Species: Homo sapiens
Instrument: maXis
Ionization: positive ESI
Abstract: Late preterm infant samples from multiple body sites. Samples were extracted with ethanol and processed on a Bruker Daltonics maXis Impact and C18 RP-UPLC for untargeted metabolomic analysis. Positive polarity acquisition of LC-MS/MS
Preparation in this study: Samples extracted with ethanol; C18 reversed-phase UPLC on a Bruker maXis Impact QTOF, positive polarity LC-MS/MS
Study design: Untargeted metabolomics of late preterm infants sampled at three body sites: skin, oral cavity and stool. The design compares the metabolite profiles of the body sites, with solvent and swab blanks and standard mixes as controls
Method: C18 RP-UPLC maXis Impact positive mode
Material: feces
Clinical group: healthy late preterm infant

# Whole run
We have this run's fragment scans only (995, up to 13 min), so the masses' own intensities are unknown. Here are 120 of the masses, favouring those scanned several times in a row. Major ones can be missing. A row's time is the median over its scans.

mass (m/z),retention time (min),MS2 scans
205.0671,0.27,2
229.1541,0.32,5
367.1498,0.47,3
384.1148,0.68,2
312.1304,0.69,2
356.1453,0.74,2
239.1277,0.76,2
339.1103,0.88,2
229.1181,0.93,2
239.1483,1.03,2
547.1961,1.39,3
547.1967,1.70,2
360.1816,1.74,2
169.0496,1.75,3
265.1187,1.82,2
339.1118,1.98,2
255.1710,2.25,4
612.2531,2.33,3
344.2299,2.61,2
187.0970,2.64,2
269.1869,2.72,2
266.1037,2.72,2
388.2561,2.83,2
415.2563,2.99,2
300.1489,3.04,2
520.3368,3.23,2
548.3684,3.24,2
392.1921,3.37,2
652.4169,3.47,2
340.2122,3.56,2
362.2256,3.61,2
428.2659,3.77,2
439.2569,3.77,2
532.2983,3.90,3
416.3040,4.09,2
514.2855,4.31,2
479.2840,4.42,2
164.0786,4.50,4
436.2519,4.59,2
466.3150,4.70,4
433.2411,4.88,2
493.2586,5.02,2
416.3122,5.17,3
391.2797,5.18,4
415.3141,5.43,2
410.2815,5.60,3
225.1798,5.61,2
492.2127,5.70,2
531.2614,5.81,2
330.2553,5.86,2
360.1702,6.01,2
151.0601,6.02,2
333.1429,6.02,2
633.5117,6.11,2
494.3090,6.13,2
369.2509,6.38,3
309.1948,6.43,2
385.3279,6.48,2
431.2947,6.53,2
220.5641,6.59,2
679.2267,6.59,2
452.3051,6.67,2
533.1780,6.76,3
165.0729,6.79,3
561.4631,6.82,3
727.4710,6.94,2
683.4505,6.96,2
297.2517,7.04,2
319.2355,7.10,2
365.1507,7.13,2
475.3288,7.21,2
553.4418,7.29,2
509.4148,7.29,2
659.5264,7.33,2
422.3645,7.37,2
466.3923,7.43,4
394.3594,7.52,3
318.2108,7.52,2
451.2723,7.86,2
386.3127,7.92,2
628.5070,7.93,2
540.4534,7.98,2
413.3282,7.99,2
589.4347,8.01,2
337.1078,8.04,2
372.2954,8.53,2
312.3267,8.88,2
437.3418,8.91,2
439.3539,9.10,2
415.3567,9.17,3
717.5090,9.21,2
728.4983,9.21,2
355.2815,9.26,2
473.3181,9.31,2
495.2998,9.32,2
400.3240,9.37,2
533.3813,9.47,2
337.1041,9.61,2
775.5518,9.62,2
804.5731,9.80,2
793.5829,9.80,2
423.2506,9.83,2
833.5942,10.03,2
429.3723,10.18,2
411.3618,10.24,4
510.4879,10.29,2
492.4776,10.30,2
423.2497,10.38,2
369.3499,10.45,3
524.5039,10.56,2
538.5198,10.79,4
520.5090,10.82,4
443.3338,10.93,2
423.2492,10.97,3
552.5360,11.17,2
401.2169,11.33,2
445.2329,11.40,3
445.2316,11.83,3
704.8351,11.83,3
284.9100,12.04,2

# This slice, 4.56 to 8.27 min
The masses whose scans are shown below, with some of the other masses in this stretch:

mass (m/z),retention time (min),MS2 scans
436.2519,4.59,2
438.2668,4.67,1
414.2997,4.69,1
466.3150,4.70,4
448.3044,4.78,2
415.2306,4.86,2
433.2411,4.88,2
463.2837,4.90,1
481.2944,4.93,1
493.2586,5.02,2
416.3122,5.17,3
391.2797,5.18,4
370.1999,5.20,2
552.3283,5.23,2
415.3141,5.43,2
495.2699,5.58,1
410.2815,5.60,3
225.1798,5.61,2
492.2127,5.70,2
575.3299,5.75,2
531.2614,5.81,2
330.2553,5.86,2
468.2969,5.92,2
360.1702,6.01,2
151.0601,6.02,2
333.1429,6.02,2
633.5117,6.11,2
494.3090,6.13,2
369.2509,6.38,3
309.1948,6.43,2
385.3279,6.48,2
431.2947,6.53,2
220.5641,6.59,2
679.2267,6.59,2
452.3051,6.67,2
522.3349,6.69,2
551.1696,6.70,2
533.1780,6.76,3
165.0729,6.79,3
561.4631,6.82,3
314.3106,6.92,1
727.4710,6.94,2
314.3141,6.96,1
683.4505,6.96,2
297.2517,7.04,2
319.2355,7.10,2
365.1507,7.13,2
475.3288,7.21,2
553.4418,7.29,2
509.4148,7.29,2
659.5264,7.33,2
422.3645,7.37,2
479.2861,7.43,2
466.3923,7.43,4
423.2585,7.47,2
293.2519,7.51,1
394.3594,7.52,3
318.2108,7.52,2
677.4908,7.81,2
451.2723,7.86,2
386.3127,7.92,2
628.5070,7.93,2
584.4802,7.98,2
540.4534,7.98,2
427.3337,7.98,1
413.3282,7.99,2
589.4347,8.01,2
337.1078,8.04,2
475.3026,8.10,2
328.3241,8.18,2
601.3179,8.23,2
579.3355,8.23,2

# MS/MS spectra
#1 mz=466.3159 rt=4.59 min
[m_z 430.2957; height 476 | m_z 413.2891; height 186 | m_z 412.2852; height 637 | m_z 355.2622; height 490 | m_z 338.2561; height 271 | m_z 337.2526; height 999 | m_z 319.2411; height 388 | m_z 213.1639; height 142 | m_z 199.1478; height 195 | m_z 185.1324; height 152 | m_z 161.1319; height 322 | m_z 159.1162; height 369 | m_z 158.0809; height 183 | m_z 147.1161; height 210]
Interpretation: C26H43NO6, seen as [M+H]+. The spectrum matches glycohyocholic acid, C12CCC(C(C)CCC(=O)NCC(=O)O)C1(C)CCC1C2C(O)C(O)C2CC(O)CCC21C (MSI level 2).

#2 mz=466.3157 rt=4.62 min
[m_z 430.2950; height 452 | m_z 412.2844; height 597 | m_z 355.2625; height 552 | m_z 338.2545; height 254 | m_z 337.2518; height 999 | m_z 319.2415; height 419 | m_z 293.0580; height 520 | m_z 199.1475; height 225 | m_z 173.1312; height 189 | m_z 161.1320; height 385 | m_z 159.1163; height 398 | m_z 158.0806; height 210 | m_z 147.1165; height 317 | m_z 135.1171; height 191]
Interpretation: Putatively glycohyocholic acid (C26H43NO6, [M+H]+): CC(CCC(=O)NCC(=O)O)C1CCC2C3C(O)C(O)C4CC(O)CCC4(C)C3CCC12C Isomers are not excluded.

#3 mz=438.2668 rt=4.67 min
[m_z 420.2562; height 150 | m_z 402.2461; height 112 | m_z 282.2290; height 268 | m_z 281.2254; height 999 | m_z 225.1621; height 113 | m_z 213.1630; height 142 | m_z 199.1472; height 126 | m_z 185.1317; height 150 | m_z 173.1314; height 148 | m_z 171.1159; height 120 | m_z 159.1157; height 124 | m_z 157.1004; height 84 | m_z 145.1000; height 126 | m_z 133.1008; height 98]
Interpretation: C24H40NO4S+; most likely C24H39NO4S as [M+H]+. No structure assigned. (p = 0.86)

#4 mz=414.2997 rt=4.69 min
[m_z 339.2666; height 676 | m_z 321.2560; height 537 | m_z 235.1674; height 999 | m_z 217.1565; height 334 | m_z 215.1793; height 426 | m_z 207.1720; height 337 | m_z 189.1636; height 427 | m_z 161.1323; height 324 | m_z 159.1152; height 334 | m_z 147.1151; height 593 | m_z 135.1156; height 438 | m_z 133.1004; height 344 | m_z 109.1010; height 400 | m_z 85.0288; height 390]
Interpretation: The ion is C26H40NO3+. (p = 1.00)

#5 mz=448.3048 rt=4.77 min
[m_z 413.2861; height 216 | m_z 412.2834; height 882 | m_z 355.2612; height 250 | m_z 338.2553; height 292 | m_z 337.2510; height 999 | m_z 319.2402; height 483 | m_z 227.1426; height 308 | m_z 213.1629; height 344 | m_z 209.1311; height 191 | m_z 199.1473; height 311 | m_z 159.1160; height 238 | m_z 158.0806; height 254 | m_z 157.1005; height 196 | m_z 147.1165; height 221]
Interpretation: Comes out with scan 1, and together they fit one molecule, C26H43NO6, as [M+H]+ there and [M+H-H2O]+ here. From this scan alone: C26H43NO6, seen as [M+H-H2O]+. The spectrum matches glycocholic acid, CC(CCC(=O)NCC(=O)O)C1CCC2C3C(O)CC4CC(O)CCC4(C)C3CC(O)C12C (MSI level 2). Could also be glycohyocholic acid (CC(CCC(=O)NCC(=O)O)C1CCC2C3C(O)C(O)C4CC(O)CCC4(C)C3CCC12C).

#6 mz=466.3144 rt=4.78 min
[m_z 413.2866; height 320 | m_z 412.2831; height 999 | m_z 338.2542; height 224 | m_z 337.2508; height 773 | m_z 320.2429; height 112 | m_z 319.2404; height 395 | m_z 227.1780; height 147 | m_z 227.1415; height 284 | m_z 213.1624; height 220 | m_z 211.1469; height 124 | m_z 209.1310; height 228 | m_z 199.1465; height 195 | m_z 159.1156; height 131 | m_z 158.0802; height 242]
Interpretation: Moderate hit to glycocholic acid, CC(CCC(=O)NCC(=O)O)C1CCC2C3C(O)CC4CC(O)CCC4(C)C3CC(O)C12C; C26H43NO6 as [M+H]+. The formula is firmer than the structure. Alternative with the same formula: glycohyocholic acid (CC(CCC(=O)NCC(=O)O)C1CCC2C3C(O)C(O)C4CC(O)CCC4(C)C3CCC12C).

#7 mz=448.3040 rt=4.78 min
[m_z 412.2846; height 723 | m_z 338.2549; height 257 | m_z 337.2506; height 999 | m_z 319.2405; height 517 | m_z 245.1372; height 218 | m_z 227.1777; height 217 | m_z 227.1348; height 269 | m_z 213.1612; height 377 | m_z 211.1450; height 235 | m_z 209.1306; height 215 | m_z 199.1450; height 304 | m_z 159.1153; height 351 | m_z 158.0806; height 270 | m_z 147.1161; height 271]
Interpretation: Appears at about the same time as scan 1, and the two masses fit one molecule, C26H43NO6, as [M+H]+ there and [M+H-H2O]+ here. The ion is then C26H42NO5+.

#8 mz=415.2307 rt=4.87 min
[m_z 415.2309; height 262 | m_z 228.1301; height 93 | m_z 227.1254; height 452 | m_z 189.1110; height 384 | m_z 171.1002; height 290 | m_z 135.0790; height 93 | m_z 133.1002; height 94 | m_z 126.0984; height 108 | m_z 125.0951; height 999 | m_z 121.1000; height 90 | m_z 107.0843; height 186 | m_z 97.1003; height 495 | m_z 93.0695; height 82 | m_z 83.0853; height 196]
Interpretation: The ion is C21H35O8+. (p = 0.94)

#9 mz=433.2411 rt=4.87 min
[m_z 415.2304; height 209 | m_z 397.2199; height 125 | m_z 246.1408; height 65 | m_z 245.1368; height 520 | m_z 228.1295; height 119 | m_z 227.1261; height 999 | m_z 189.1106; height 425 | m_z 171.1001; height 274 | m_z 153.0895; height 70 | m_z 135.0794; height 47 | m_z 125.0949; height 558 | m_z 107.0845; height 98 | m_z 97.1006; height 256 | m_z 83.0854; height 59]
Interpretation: Best ion formula, uncertain: C21H37O9+.

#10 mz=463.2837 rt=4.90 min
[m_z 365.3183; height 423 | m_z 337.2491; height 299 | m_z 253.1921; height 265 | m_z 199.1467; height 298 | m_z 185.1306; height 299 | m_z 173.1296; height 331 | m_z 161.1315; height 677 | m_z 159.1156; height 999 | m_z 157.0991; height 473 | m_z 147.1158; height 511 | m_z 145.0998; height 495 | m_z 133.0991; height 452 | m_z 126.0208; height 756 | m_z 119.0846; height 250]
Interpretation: Best ion formula, uncertain: C28H40NaO4+. Another ion of the same compound would help confirm this. (p = 0.84)

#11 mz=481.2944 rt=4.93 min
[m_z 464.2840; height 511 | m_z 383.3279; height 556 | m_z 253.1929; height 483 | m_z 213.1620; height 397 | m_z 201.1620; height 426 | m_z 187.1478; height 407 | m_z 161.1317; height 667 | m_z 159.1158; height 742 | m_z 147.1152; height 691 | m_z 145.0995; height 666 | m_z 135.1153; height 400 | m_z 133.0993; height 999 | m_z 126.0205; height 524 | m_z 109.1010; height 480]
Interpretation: Tentative formulas, best first: C25H41N2O7+, score 0.10; C22H45N2O7S+, score 0.08. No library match.

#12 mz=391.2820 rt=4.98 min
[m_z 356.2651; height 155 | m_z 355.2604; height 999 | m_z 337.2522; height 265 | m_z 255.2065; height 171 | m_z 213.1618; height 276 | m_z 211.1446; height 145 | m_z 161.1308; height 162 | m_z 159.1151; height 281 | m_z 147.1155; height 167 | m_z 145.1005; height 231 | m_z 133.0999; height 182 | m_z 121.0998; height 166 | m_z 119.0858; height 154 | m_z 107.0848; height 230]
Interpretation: Best ion formula, uncertain: C24H39O4+. (p = 0.80)

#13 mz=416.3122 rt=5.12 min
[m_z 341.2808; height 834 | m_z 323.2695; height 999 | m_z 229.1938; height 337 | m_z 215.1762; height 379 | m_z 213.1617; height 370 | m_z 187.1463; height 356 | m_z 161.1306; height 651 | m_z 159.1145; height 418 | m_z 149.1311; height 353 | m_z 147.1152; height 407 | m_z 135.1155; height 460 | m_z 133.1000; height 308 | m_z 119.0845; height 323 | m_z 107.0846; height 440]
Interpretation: The ion is C26H42NO3+. (p = 1.00)

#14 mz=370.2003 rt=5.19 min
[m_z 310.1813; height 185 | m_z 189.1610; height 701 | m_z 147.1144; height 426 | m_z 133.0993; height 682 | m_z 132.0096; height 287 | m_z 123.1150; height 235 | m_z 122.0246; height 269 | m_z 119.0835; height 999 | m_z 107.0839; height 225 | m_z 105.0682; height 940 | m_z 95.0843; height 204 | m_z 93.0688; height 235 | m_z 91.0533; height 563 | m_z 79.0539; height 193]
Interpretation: C19H32NO4S+; most likely C19H31NO4S as [M+H]+. No structure assigned. (p = 0.94)

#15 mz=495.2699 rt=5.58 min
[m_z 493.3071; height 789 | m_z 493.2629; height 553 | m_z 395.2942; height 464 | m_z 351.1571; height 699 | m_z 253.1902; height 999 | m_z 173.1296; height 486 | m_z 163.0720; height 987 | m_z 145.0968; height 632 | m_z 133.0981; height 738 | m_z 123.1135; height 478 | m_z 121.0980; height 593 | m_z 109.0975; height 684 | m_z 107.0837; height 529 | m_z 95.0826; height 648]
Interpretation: No confident formula. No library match.

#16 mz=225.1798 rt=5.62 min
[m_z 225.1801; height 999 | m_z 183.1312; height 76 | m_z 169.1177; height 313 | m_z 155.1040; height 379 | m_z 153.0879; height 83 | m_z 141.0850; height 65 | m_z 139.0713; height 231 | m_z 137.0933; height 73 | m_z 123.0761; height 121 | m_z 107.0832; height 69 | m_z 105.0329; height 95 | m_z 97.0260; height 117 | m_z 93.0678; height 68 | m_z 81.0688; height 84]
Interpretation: Losses from the precursor: C3H6 to 183.1312, C4H8 to 169.1177. No confident formula. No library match.

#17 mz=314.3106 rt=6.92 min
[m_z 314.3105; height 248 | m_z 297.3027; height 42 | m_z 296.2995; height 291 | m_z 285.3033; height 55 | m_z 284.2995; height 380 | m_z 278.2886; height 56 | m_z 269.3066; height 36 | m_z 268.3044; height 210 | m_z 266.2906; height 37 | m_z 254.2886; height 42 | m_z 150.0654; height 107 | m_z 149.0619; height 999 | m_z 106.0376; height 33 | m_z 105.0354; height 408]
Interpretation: Losses from the precursor: H2O to 296.2995, CH2O to 284.2995, CH2O2 to 268.3044. No confident formula. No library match.

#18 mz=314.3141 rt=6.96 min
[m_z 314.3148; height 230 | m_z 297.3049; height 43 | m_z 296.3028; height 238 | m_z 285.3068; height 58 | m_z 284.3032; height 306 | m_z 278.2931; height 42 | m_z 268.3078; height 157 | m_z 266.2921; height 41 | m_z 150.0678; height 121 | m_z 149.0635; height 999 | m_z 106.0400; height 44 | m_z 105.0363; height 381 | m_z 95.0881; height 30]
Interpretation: Losses from the precursor: H2O to 296.3028, CH2O to 284.3032, CH2O2 to 268.3078. No confident formula. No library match.

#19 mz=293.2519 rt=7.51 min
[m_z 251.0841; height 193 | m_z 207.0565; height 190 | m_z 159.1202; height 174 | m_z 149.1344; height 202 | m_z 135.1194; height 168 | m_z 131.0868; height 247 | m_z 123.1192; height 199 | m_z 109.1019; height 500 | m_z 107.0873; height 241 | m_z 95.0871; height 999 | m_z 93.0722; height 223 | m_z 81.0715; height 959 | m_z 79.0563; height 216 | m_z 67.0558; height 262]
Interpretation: Best ion formula, uncertain: C19H33O2+. (p = 0.79)

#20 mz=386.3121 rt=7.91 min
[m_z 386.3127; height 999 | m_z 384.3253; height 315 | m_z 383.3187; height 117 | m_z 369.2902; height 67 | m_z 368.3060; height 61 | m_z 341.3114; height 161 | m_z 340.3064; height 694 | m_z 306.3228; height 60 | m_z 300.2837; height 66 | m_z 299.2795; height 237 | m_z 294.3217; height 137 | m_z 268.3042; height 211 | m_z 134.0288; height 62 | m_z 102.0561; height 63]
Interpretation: Losses from the precursor: CH2O2 to 340.3064. Fragments with one fitting formula: 102.0561 C4H8NO2+. No confident formula. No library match.

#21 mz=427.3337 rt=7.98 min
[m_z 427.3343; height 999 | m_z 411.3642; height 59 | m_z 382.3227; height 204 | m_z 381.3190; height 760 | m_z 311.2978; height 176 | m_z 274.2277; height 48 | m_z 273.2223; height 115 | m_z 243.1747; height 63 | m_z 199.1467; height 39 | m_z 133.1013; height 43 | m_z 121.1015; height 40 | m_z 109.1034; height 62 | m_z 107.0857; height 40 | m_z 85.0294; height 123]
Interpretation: Fragments with one fitting formula: 121.1015 C9H13+, 85.0294 C4H5O2+. Tentative formulas, best first: C27H43N2O2+, score 0.13. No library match.

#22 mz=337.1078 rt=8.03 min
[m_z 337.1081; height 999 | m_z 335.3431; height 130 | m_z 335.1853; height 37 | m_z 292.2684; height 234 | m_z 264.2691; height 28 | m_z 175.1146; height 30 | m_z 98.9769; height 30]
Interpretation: Best ion formula, uncertain: C18H18NaO5+. A better scan would help confirm this.

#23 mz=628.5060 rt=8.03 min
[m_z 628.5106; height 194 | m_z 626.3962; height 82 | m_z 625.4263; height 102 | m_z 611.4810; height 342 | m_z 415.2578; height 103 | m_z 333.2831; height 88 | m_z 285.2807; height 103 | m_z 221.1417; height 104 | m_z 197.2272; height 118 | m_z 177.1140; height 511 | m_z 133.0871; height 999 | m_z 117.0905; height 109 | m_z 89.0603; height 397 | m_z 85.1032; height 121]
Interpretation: Losses from the precursor: NH3 to 611.4810. Best ion formula, uncertain: C32H70NO10+. A better scan would help confirm this. (p = 0.78)

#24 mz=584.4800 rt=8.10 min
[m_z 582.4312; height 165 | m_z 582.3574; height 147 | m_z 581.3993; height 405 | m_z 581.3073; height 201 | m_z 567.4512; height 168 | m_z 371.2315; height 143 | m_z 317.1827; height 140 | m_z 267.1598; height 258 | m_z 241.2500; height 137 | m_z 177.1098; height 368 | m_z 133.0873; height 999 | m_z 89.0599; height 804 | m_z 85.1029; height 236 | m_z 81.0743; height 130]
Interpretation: Losses from the precursor: NH3 to 567.4512. Tentatively CCCCCCCCCCCCCCOCCOCCOCCOCCOCCOCCOCCOCCO or a related isomer (C30H62O9, [M+NH4]+). A better scan would help confirm this. (p = 0.50)

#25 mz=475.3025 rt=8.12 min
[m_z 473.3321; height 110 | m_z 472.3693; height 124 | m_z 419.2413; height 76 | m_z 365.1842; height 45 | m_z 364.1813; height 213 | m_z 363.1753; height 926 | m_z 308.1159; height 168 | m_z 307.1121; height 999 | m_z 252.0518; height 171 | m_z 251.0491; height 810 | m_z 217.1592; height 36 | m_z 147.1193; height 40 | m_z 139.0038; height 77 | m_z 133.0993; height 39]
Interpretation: C28H44O4P+; most likely C28H43O4P as [M+H]+. No structure assigned. (p = 0.88) Likely class: Organic phosphoric acids and derivatives.

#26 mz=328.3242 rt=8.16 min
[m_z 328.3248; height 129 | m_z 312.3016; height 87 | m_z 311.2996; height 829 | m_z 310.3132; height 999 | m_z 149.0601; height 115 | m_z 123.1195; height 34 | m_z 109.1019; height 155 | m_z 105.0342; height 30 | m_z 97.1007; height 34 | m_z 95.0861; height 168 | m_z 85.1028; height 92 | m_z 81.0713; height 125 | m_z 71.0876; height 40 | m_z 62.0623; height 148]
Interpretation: Losses from the precursor: NH3 to 311.2996, H2O to 310.3132. Tentatively NAE 18:0, CCCCCCCCCCCCCCCCCC(=O)NCCO or a related isomer (C20H41NO2, [M+H]+). (p = 0.65).
Structure candidates for C20H41NO2 [M+H]+, most likely first: NAE 18:0, CCCCCCCCCCCCCCCCCC(=O)NCCO (0.37); other (0.63)

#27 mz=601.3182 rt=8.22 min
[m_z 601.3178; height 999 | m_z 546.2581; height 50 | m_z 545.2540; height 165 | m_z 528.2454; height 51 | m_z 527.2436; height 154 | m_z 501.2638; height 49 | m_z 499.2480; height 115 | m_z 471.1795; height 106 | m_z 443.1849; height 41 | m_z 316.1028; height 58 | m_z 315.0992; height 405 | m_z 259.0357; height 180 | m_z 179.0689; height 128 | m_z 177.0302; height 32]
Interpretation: Losses from the precursor: C4H8 to 545.2540. C28H51NaO10P+; most likely C28H51O10P as [M+Na]+. No structure assigned. A better scan would help confirm this. (p = 0.70)

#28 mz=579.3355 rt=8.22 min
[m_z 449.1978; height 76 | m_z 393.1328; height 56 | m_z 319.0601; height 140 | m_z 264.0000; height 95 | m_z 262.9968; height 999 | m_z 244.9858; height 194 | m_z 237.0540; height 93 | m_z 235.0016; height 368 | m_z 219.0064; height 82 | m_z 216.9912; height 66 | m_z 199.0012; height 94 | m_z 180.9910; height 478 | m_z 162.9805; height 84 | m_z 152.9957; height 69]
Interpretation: Comes out with scan 27, and the two masses fit one molecule, C28H51O10P, as [M+Na]+ there and [M+H]+ here. The ion is then C28H52O10P+.

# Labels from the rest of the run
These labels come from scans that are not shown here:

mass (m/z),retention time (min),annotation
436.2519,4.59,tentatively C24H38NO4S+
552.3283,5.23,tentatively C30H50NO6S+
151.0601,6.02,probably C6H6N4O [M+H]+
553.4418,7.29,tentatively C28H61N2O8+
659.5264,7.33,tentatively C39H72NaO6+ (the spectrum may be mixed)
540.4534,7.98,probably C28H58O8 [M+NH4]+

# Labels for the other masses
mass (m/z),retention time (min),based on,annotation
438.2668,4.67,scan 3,probably C24H39NO4S [M+H]+
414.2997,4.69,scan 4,C26H40NO3+
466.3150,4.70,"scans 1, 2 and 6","putatively glycohyocholic acid, C26H43NO6 [M+H]+"
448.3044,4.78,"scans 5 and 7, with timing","putatively glycocholic acid or an isomer, C26H43NO6 [M+H-H2O]+, though it may just be [M+H-H2O]+ of the molecule that gives 466.3150 (putatively glycohyocholic acid)"
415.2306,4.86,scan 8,C21H35O8+
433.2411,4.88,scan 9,tentatively C21H37O9+
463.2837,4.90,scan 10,tentatively C28H40NaO4+
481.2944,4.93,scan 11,no label
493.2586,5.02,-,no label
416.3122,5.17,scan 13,C26H42NO3+
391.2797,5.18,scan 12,tentatively C24H39O4+
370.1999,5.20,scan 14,probably C19H31NO4S [M+H]+
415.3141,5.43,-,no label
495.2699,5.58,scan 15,no label
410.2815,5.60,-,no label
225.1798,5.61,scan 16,no label
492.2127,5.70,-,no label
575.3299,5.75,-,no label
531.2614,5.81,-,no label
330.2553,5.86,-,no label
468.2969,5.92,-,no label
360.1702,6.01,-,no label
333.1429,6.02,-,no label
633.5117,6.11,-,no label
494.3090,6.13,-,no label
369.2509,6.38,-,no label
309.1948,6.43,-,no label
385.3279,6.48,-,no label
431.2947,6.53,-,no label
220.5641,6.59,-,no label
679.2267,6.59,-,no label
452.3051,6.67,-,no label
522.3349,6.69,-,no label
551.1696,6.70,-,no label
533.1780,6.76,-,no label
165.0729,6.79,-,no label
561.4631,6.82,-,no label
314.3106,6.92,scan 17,no label
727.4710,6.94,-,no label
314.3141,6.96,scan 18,no label
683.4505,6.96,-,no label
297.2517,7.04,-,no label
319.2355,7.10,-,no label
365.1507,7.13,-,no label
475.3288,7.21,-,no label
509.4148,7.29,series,"probably an ethoxylated polymer, one of a series 44.026 Da apart in neutral mass"
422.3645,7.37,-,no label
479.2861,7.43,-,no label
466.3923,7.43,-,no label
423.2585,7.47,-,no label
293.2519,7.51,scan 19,tentatively C19H33O2+
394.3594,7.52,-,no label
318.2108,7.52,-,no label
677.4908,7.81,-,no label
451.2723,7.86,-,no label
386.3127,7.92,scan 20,no label
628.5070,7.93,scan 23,tentatively C32H70NO10+
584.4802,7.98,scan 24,"tentatively CCCCCCCCCCCCCCOCCOCCOCCOCCOCCOCCOCCOCCO or an isomer, C30H62O9 [M+NH4]+, usually a lab contaminant"
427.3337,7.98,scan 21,no label
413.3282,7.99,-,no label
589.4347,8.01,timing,"probably [M+Na]+ of the molecule that gives 584.4802 (tentatively CCCCCCCCCCCCCCOCCOCCOCCOCCOCCOCCOCCOCCO or an isomer), usually a lab contaminant"
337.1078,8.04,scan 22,tentatively C18H18NaO5+
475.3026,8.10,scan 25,probably C28H43O4P [M+H]+
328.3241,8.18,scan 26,"tentatively NAE 18:0 or an isomer, C20H41NO2 [M+H]+"
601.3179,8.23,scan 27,probably C28H51O10P [M+Na]+
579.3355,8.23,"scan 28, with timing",probably [M+H]+ of the molecule that gives 601.3179 (C28H51O10P)

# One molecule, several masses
- At 7.98 min, 2 masses probably come from one molecule, tentatively CCCCCCCCCCCCCCOCCOCCOCCOCCOCCOCCOCCOCCO or an isomer (C30H62O9), usually a lab contaminant: 584.4802 [M+NH4]+ and 589.4347 [M+Na]+.
- At 8.23 min, 2 masses probably come from one molecule, C28H51O10P: 601.3179 [M+Na]+ and 579.3355 [M+H]+.